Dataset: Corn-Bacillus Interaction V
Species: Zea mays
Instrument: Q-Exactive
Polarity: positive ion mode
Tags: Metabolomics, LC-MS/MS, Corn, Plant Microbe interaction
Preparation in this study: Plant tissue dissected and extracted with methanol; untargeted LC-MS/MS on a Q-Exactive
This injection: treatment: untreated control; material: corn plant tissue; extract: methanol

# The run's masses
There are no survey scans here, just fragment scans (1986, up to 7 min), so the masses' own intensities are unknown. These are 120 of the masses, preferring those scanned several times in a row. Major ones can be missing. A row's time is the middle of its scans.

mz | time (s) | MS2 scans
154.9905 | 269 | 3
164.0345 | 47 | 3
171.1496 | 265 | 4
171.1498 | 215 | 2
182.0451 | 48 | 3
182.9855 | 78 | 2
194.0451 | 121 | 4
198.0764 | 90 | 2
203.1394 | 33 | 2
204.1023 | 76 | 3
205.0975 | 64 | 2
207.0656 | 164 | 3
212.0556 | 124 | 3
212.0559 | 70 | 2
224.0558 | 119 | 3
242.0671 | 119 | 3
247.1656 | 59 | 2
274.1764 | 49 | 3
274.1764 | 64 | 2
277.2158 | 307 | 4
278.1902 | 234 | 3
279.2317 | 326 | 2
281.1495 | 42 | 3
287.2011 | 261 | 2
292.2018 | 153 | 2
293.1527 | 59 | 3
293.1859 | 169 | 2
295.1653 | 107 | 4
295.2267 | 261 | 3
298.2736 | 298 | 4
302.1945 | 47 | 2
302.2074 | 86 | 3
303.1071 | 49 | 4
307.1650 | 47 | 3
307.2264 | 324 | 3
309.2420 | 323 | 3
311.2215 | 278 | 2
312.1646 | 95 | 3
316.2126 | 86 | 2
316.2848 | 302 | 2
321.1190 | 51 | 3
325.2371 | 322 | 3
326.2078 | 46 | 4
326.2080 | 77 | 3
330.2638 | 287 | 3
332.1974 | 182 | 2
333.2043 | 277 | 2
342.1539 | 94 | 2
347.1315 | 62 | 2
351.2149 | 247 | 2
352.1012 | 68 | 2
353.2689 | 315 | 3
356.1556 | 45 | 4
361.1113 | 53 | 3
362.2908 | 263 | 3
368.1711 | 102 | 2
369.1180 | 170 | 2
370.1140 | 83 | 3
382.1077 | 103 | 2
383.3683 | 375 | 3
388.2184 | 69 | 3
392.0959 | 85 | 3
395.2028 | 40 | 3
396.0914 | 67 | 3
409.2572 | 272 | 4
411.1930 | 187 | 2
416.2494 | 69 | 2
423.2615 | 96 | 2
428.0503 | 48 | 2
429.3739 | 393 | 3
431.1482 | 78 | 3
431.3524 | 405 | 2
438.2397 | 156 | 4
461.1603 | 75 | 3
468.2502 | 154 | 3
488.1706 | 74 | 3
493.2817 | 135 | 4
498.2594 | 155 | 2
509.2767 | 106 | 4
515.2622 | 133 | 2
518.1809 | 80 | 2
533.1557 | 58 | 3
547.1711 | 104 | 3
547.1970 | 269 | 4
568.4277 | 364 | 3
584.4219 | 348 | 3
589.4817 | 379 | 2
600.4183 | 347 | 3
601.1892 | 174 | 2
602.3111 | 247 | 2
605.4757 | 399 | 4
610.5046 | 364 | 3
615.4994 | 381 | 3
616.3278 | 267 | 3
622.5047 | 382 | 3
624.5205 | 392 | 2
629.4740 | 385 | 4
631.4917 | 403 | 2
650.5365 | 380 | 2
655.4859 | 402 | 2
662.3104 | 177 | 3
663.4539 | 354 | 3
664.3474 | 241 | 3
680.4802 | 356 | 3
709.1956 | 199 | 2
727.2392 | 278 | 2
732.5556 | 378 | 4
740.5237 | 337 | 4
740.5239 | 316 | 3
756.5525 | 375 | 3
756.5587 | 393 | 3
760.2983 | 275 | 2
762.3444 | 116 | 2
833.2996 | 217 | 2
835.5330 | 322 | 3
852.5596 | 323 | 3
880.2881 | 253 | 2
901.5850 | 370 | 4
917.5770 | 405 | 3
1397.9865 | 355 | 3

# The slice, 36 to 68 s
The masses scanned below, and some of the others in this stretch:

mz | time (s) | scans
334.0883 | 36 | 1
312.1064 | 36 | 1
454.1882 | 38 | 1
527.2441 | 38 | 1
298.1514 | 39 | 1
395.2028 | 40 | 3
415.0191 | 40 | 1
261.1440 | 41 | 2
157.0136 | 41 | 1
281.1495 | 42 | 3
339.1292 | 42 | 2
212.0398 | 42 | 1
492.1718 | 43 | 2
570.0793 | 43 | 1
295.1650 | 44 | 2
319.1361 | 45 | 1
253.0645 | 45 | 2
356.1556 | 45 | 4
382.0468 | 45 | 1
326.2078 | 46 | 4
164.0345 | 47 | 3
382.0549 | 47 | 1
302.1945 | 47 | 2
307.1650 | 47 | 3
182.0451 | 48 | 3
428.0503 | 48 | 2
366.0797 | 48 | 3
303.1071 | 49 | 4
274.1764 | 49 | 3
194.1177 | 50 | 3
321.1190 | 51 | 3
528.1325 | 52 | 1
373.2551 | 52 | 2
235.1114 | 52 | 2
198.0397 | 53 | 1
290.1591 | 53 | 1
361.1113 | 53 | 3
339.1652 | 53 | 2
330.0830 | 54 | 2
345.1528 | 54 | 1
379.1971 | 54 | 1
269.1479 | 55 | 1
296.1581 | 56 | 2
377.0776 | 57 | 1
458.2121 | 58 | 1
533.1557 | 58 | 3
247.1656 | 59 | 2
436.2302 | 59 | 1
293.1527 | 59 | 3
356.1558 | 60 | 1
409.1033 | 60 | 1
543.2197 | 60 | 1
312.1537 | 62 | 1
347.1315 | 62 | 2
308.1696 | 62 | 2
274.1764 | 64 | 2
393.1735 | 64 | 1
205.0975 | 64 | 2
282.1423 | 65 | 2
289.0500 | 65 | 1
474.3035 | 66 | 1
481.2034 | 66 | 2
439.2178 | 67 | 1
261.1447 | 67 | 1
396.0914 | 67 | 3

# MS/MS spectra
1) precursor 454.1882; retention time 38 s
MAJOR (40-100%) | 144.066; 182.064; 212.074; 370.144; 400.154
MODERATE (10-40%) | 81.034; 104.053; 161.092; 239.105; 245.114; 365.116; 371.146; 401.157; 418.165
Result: By mass alone: 161.092 C6H13N2O3+, 144.066 C6H10NO3+, 81.034 C5H5O+.

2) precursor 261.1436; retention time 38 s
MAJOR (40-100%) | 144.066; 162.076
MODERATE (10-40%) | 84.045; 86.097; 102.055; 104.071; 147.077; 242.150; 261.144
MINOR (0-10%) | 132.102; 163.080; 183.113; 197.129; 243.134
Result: Best ion formula, uncertain: C11H21N2O5+. (p = 0.63).
Annotated peaks:
261.144 C11H21N2O5+ precursor
243.134 C11H19N2O4+ (loss of H2O)
197.129 C10H17N2O2+ (loss of CH2O2 + H2O)
183.113 C9H15N2O2+ (loss of C2H6O3)
162.076 C6H12NO4+ (loss of C5H9NO)
147.077 C5H11N2O3+
144.066 C6H10NO3+
132.102 C6H14NO2+
104.071 C4H10NO2+
102.055 C4H8NO2+
86.097 C5H12N+
84.045 C4H6NO+

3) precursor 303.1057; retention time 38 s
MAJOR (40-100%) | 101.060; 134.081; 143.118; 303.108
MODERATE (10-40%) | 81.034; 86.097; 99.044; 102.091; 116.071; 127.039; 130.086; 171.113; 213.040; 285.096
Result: Mass differences fit H2O to 285.096. By mass alone: 134.081 C5H12NO3+, 130.086 C6H12NO2+, 116.071 C5H10NO2+, 101.060 C5H9O2+, 86.097 C5H12N+, 81.034 C5H5O+. Often a marker: 86.097 (leucine or isoleucine immonium); isomers are possible.

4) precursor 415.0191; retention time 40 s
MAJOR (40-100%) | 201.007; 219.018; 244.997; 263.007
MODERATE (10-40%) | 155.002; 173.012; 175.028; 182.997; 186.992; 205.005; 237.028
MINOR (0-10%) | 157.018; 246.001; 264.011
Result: Likely metal adduct ion. (p = 0.69)

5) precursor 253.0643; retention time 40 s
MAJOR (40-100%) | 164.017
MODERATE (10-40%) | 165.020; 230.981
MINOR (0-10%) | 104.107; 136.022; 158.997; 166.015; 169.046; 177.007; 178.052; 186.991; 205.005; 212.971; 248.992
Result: Candidate ion formulas, none certain: C11H13N2O3S+, score 0.13.

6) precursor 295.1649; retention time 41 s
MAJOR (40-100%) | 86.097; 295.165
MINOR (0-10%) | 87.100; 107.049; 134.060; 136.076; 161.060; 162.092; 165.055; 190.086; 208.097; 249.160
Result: Best ion formula, uncertain: C15H23N2O4+. (p = 0.64). Likely class: Carboxylic acids and derivatives.
Candidates for C15H22N2O4 [M+H]+, with the chance of each:
H-Leu-Tyr-OH, CC(C)CC(N)C(=O)NC(Cc1ccc(O)cc1)C(=O)O 0.15
Ile-Tyr, CCC(C)C(N)C(=O)NC(Cc1ccc(O)cc1)C(=O)O 0.05
not listed 0.80
Annotated peaks:
295.165 C15H23N2O4+ precursor
249.160 C14H21N2O2+ (loss of CH2O2)
208.097 C11H14NO3+ (loss of C4H9NO)
190.086 C11H12NO2+
162.092 C10H12NO+
107.049 C7H7O+
86.097 C5H12N+

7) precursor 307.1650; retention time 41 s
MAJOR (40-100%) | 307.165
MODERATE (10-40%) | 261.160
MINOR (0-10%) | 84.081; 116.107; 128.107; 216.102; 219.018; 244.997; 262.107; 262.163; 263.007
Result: Best ion formula, uncertain: C16H23N2O4+. A better scan would help confirm this. (p = 0.73).
Annotated peaks:
307.165 C16H23N2O4+ precursor
261.160 C15H21N2O2+ (loss of CH2O2)
216.102 C13H14NO2+ (loss of C3H9NO2)
128.107 C7H14NO+
84.081 C5H10N+

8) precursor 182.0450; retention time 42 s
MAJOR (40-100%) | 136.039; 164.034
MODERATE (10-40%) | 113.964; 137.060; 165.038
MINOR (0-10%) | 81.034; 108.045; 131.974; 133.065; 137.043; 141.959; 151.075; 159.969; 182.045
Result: Likely DIBOA, O=C1C(O)Oc2ccccc2N1O or a close isomer (C8H7NO4, [M+H]+). (p = 0.76).
Candidates for C8H7NO4 [M+H]+, with the chance of each:
DIBOA, O=C1C(O)Oc2ccccc2N1O 0.47
O=C1Nc2ccc(O)cc2OC1O 0.04
not listed 0.49
Annotated peaks:
182.045 C8H8NO4+ precursor
164.034 C8H6NO3+ (loss of H2O)
136.039 C7H6NO2+ (loss of CH2O2)

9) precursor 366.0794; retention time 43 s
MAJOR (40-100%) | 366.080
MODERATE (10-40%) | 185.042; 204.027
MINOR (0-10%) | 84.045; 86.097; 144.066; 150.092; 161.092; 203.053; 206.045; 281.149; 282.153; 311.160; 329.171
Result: Ion C14H17NNaO9+, likely [M+Na]+ of C14H17NO9; structure open. A better scan would help confirm this. (p = 0.90).
Annotated peaks:
366.080 C14H17NNaO9+ precursor
206.045 C10H8NO4+
204.027 C8H7NNaO4+
203.053 C6H12NaO6+
185.042 C6H10NaO5+
150.092 C9H12NO+
144.066 C6H10NO3+
86.097 C5H12N+
84.045 C4H6NO+

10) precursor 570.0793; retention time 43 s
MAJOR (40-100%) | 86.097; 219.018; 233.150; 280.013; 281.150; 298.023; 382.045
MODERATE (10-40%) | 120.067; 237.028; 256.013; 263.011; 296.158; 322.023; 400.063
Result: By mass alone: 86.097 C5H12N+. Often a marker: 86.097 (leucine or isoleucine immonium); isomers are possible.

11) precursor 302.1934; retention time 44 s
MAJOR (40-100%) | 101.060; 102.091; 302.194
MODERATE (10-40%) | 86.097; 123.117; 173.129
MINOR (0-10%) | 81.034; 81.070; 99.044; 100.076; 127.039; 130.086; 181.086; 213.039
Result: By mass alone: 123.117 C9H15+, 99.044 C5H7O2+, 86.097 C5H12N+, 81.070 C6H9+, 81.034 C5H5O+.

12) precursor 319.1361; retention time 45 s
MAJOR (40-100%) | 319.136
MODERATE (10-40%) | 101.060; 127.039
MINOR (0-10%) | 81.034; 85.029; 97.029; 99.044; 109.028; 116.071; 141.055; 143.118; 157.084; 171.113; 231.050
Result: Ion C12H24NaO8+, likely [M+Na]+ of C12H24O8; structure open. A better scan would help confirm this. (p = 0.82).
Annotated peaks:
319.136 C12H24NaO8+ precursor
157.084 C6H14NaO3+
141.055 C7H9O3+
127.039 C6H7O3+
109.028 C6H5O2+
101.060 C5H9O2+
99.044 C5H7O2+
97.029 C5H5O2+
85.029 C4H5O2+
81.034 C5H5O+

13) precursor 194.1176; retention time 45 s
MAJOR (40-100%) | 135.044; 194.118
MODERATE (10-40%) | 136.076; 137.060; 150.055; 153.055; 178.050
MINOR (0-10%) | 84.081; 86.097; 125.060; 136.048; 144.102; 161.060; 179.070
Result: Ion C11H16NO2+, likely [M+H]+ of C11H15NO2; structure open. (p = 0.83).
Candidates for C11H15NO2 [M+H]+, with the chance of each:
1,3-Benzodioxolylbutanamine, CCC(N)Cc1ccc2c(c1)OCO2 0.05
CNC(C)Cc1cccc(C(=O)O)c1 (in silico) 0.04
3,4-Methylenedioxy-N-methylamphetamine (MDMA), CNC(C)Cc1ccc2c(c1)OCO2 0.03
not listed 0.88
Annotated peaks:
194.118 C11H16NO2+ precursor
150.055 C8H8NO2+ (loss of C3H8)
144.102 C7H14NO2+ (loss of C4H2)
137.060 C8H9O2+ (loss of C3H7N)
136.076 C8H10NO+ (loss of C3H6O)
135.044 C8H7O2+ (loss of C3H9N)
125.060 C7H9O2+ (loss of C4H7N)
86.097 C5H12N+
84.081 C5H10N+

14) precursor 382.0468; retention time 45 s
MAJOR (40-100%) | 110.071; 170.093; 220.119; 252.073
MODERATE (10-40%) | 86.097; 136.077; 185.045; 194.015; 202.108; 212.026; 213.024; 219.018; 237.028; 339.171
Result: By mass alone: 110.071 C5H8N3+, 86.097 C5H12N+. Often a marker: 110.071 (histidine immonium), 86.097 (leucine or isoleucine immonium); isomers are possible.

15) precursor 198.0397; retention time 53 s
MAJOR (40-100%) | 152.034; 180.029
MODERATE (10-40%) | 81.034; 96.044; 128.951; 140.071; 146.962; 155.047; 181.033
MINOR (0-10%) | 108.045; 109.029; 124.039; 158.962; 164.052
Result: Ion C8H8NO5+, likely [M+H]+ of C8H7NO5; structure open. (p = 0.90).
Candidates for C8H7NO5 [M+H]+, with the chance of each:
TRIBOA, O=C1C(O)Oc2cc(O)ccc2N1O 0.20
not listed 0.80
Annotated peaks:
180.029 C8H6NO4+ (loss of H2O)
152.034 C7H6NO3+ (loss of CH2O2)
124.039 C6H6NO2+ (loss of C2H2O3)
109.029 C6H5O2+ (loss of C2H3NO3)
108.045 C6H6NO+ (loss of C2H2O4)
96.044 C5H6NO+
81.034 C5H5O+

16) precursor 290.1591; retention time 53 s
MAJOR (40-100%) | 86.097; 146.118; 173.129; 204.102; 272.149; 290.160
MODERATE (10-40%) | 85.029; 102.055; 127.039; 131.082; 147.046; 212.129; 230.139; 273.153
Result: Mass differences fit H2O to 272.149, C2H4O2 to 230.139. Candidate ion formulas, none certain: C13H24NO6+, score 0.85. Top candidate: [M+H]+ of C13H23NO6. If C13H24NO6+: fragment formulas: 272.149 C13H22NO5+, 230.139 C11H20NO4+, 212.129 C11H18NO3+, 204.102 C12H14NO2+, 146.118 C7H16NO2+, 127.039 C6H7O3+, 102.055 C4H8NO2+, 86.097 C5H12N+, 85.029 C4H5O2+.

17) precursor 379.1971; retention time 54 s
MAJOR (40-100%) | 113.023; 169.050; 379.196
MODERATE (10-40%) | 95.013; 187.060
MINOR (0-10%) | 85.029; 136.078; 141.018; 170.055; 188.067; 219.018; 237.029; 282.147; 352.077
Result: By mass alone: 113.023 C5H5O3+, 95.013 C5H3O2+, 85.029 C4H5O2+. Candidate ion formulas, none certain: C18H27N4O5+, score 0.13.

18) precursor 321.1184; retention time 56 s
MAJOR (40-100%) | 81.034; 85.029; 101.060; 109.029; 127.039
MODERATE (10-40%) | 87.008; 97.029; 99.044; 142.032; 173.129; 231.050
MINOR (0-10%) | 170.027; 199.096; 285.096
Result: Composition C13H21O9+; not identified further. (p = 0.99).
Annotated peaks:
285.096 C13H17O7+ (loss of 2 H2O)
231.050 C9H11O7+ (loss of C4H10O2)
199.096 C10H15O4+
127.039 C6H7O3+
109.029 C6H5O2+
101.060 C5H9O2+
99.044 C5H7O2+
97.029 C5H5O2+
87.008 C3H3O3+
85.029 C4H5O2+
81.034 C5H5O+

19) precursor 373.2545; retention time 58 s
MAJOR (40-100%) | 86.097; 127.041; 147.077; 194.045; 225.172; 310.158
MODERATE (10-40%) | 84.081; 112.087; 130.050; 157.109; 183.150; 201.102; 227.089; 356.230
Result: By mass alone: 147.077 C5H11N2O3+, 130.050 C5H8NO3+, 86.097 C5H12N+, 84.081 C5H10N+. Often a marker: 86.097 (leucine or isoleucine immonium), 84.081 (lysine or pipecolate immonium); isomers are possible.

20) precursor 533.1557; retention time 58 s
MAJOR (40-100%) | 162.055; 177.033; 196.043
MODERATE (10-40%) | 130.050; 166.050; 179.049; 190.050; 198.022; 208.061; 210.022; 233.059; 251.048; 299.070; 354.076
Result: Ion C20H29N4O11S+, likely [M+H]+ of C20H28N4O11S; structure open. (p = 0.76). Likely class: Carboxylic acids and derivatives. A better scan would help confirm this.
Annotated peaks:
299.070 C12H15N2O5S+
210.022 C9H8NO3S+
208.061 C10H10NO4+
198.022 C8H8NO3S+
196.043 C9H10NO2S+
190.050 C10H8NO3+
166.050 C8H8NO3+
162.055 C9H8NO2+
130.050 C5H8NO3+

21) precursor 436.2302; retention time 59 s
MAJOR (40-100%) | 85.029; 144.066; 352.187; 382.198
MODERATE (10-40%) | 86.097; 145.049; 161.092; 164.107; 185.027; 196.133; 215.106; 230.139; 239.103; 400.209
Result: Best ion formula, uncertain: C18H34N3O9+. A better scan would help confirm this. (p = 0.74).
Annotated peaks:
400.209 C18H30N3O7+ (loss of 2 H2O)
382.198 C18H28N3O6+ (loss of 3 H2O)
352.187 C17H26N3O5+
239.103 C11H15N2O4+
230.139 C11H20NO4+
215.106 C14H15O2+
196.133 C11H18NO2+
164.107 C10H14NO+
161.092 C6H13N2O3+
145.049 C6H9O4+
144.066 C6H10NO3+
86.097 C5H12N+
85.029 C4H5O2+

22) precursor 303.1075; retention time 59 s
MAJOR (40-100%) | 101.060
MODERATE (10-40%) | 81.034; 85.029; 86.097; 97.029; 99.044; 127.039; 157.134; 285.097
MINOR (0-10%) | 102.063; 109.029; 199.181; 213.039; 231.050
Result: Mass differences fit H2O to 285.097. By mass alone: 109.029 C6H5O2+, 101.060 C5H9O2+, 97.029 C5H5O2+, 86.097 C5H12N+, 85.029 C4H5O2+, 81.034 C5H5O+. Often a marker: 86.097 (leucine or isoleucine immonium); isomers are possible.

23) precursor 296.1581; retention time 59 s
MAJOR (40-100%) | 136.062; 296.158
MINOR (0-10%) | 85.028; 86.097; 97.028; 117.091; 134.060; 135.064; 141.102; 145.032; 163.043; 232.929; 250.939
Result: Composition C12H23N3NaO4+; not identified further. This ion alone may not settle the call.

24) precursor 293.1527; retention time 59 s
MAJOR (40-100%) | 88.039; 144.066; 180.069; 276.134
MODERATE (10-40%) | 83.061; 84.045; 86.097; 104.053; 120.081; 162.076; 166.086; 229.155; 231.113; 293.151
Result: Ion C12H25N2O4S+, likely [M+H]+ of C12H24N2O4S; structure open. (p = 0.79). Likely class: Carboxylic acids and derivatives. A better scan would help confirm this.
Annotated peaks:
293.151 C12H25N2O4S+ precursor
229.155 C11H21N2O3+ (loss of CH4OS)
180.069 C6H14NO3S+
166.086 C9H12NO2+
162.076 C6H12NO4+
144.066 C6H10NO3+
120.081 C8H10N+
104.053 C4H10NS+
88.039 C3H6NO2+
86.097 C5H12N+
84.045 C4H6NO+
83.061 C4H7N2+

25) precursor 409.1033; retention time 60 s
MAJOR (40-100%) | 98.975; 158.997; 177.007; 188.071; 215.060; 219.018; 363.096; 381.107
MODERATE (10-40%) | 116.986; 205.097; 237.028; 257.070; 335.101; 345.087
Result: Likely metal adduct ion. (p = 0.64)

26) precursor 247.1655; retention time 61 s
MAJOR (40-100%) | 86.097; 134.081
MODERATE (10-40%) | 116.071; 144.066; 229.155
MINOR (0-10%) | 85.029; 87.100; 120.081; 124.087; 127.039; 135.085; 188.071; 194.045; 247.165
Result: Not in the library, but it fragments like Leu-Glu (CC(C)CC(N)C(=O)NC(CCC(=O)O)C(=O)O) offset by -13.9793 = +H2 -O. That gives C11H22N2O4 ([M+H]+). The formula is firmer than the structure.
Annotated peaks:
247.165 C11H23N2O4+ precursor
229.155 C11H21N2O3+ (loss of H2O)
134.081 C5H12NO3+
116.071 C5H10NO2+
86.097 C5H12N+
85.029 C4H5O2+

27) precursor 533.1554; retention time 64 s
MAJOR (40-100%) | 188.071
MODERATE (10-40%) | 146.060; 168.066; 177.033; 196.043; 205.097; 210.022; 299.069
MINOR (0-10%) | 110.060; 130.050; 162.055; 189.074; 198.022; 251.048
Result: Ion C20H29N4O11S+, likely [M+H]+ of C20H28N4O11S; structure open. A better scan would help confirm this. (p = 0.75).
Annotated peaks:
299.069 C12H15N2O5S+
210.022 C9H8NO3S+
205.097 C11H13N2O2+
198.022 C8H8NO3S+
196.043 C9H10NO2S+
188.071 C11H10NO2+
168.066 C8H10NO3+
162.055 C9H8NO2+
146.060 C9H8NO+
130.050 C5H8NO3+
110.060 C6H8NO+

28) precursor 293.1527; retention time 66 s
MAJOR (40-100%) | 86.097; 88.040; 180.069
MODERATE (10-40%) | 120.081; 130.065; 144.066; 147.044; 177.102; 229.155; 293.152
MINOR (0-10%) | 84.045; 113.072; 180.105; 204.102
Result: Ion C12H25N2O4S+, likely [M+H]+ of C12H24N2O4S; structure open. (p = 0.80). Likely class: Carboxylic acids and derivatives. A better scan would help confirm this.
Annotated peaks:
293.152 C12H25N2O4S+ precursor
229.155 C11H21N2O3+ (loss of CH4OS)
180.105 C7H18NO2S+
180.069 C6H14NO3S+
177.102 C10H13N2O+
147.044 C9H7O2+
144.066 C6H10NO3+
130.065 C9H8N+
120.081 C8H10N+
88.040 C3H6NO2+
86.097 C5H12N+
84.045 C4H6NO+

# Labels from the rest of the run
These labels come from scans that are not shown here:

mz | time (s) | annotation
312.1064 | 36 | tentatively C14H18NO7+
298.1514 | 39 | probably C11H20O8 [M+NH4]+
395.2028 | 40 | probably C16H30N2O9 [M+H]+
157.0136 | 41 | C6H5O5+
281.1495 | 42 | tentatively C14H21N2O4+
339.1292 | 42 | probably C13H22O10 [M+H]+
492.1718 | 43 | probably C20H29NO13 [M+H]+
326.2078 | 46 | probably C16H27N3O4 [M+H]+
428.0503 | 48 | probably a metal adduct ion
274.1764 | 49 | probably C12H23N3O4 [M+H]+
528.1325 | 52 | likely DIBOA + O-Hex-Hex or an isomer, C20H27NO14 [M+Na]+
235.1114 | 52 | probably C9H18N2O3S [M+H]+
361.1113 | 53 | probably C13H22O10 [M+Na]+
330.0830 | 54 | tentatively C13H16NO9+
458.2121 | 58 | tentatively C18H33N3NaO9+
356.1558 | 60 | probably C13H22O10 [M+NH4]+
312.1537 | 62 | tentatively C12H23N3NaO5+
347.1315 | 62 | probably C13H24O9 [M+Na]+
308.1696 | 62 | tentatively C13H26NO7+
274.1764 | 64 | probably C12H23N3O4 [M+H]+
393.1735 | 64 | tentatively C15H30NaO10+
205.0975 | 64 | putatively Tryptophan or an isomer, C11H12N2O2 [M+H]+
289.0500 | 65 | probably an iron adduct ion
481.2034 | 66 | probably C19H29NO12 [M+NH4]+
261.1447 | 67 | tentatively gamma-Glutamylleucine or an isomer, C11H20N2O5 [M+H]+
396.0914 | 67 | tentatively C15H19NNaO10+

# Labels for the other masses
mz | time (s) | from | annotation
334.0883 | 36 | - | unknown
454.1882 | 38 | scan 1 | unknown
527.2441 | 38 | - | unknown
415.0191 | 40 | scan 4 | probably a metal adduct ion
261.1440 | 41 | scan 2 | tentatively C11H21N2O5+
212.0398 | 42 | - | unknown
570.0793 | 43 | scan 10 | unknown
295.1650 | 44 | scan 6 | tentatively C15H23N2O4+
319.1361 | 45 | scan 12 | probably C12H24O8 [M+Na]+
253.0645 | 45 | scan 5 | unknown
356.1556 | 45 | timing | probably [M+NH4]+ of the molecule that gives 339.1292 (C13H22O10)
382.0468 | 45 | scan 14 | unknown
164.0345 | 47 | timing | probably [M+H-H2O]+ of the molecule that gives 182.0451 (likely DIBOA or an isomer)
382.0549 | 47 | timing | probably [M+K]+ of the molecule that gives 366.0797 (C14H17NO9)
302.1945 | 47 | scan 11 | unknown
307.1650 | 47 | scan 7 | tentatively C16H23N2O4+
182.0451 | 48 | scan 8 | likely DIBOA or an isomer, C8H7NO4 [M+H]+
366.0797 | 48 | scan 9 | probably C14H17NO9 [M+Na]+
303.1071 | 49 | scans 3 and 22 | unknown
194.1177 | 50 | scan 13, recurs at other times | probably C11H15NO2 [M+H]+ (perhaps background, or a peak's tail)
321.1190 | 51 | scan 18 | C13H21O9+
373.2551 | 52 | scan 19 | unknown
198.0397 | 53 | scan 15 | probably C8H7NO5 [M+H]+
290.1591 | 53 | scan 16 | unknown
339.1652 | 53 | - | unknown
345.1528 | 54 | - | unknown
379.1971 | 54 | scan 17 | unknown
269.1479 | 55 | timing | probably [M+Na]+ of the molecule that gives 247.1656 (C11H22N2O4)
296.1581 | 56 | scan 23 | probably C12H23N3NaO4+
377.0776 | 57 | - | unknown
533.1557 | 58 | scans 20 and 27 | probably C20H28N4O11S [M+H]+
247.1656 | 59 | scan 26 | probably C11H22N2O4 [M+H]+
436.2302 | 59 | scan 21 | tentatively C18H34N3O9+
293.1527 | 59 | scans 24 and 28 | probably C12H24N2O4S [M+H]+
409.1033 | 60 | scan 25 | probably a metal adduct ion
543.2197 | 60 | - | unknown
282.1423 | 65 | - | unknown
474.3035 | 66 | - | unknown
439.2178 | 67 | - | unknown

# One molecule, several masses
- At 42 s, 2 masses probably come from one molecule, C13H22O10: 339.1292 [M+H]+ and 356.1556 [M+NH4]+.
- At 48 s, 2 masses probably come from one molecule, likely DIBOA or an isomer (C8H7NO4): 182.0451 [M+H]+ and 164.0345 [M+H-H2O]+.
- At 48 s, 2 masses probably come from one molecule, C14H17NO9: 366.0797 [M+Na]+ and 382.0549 [M+K]+.
- At 59 s, 2 masses probably come from one molecule, C11H22N2O4: 247.1656 [M+H]+ and 269.1479 [M+Na]+.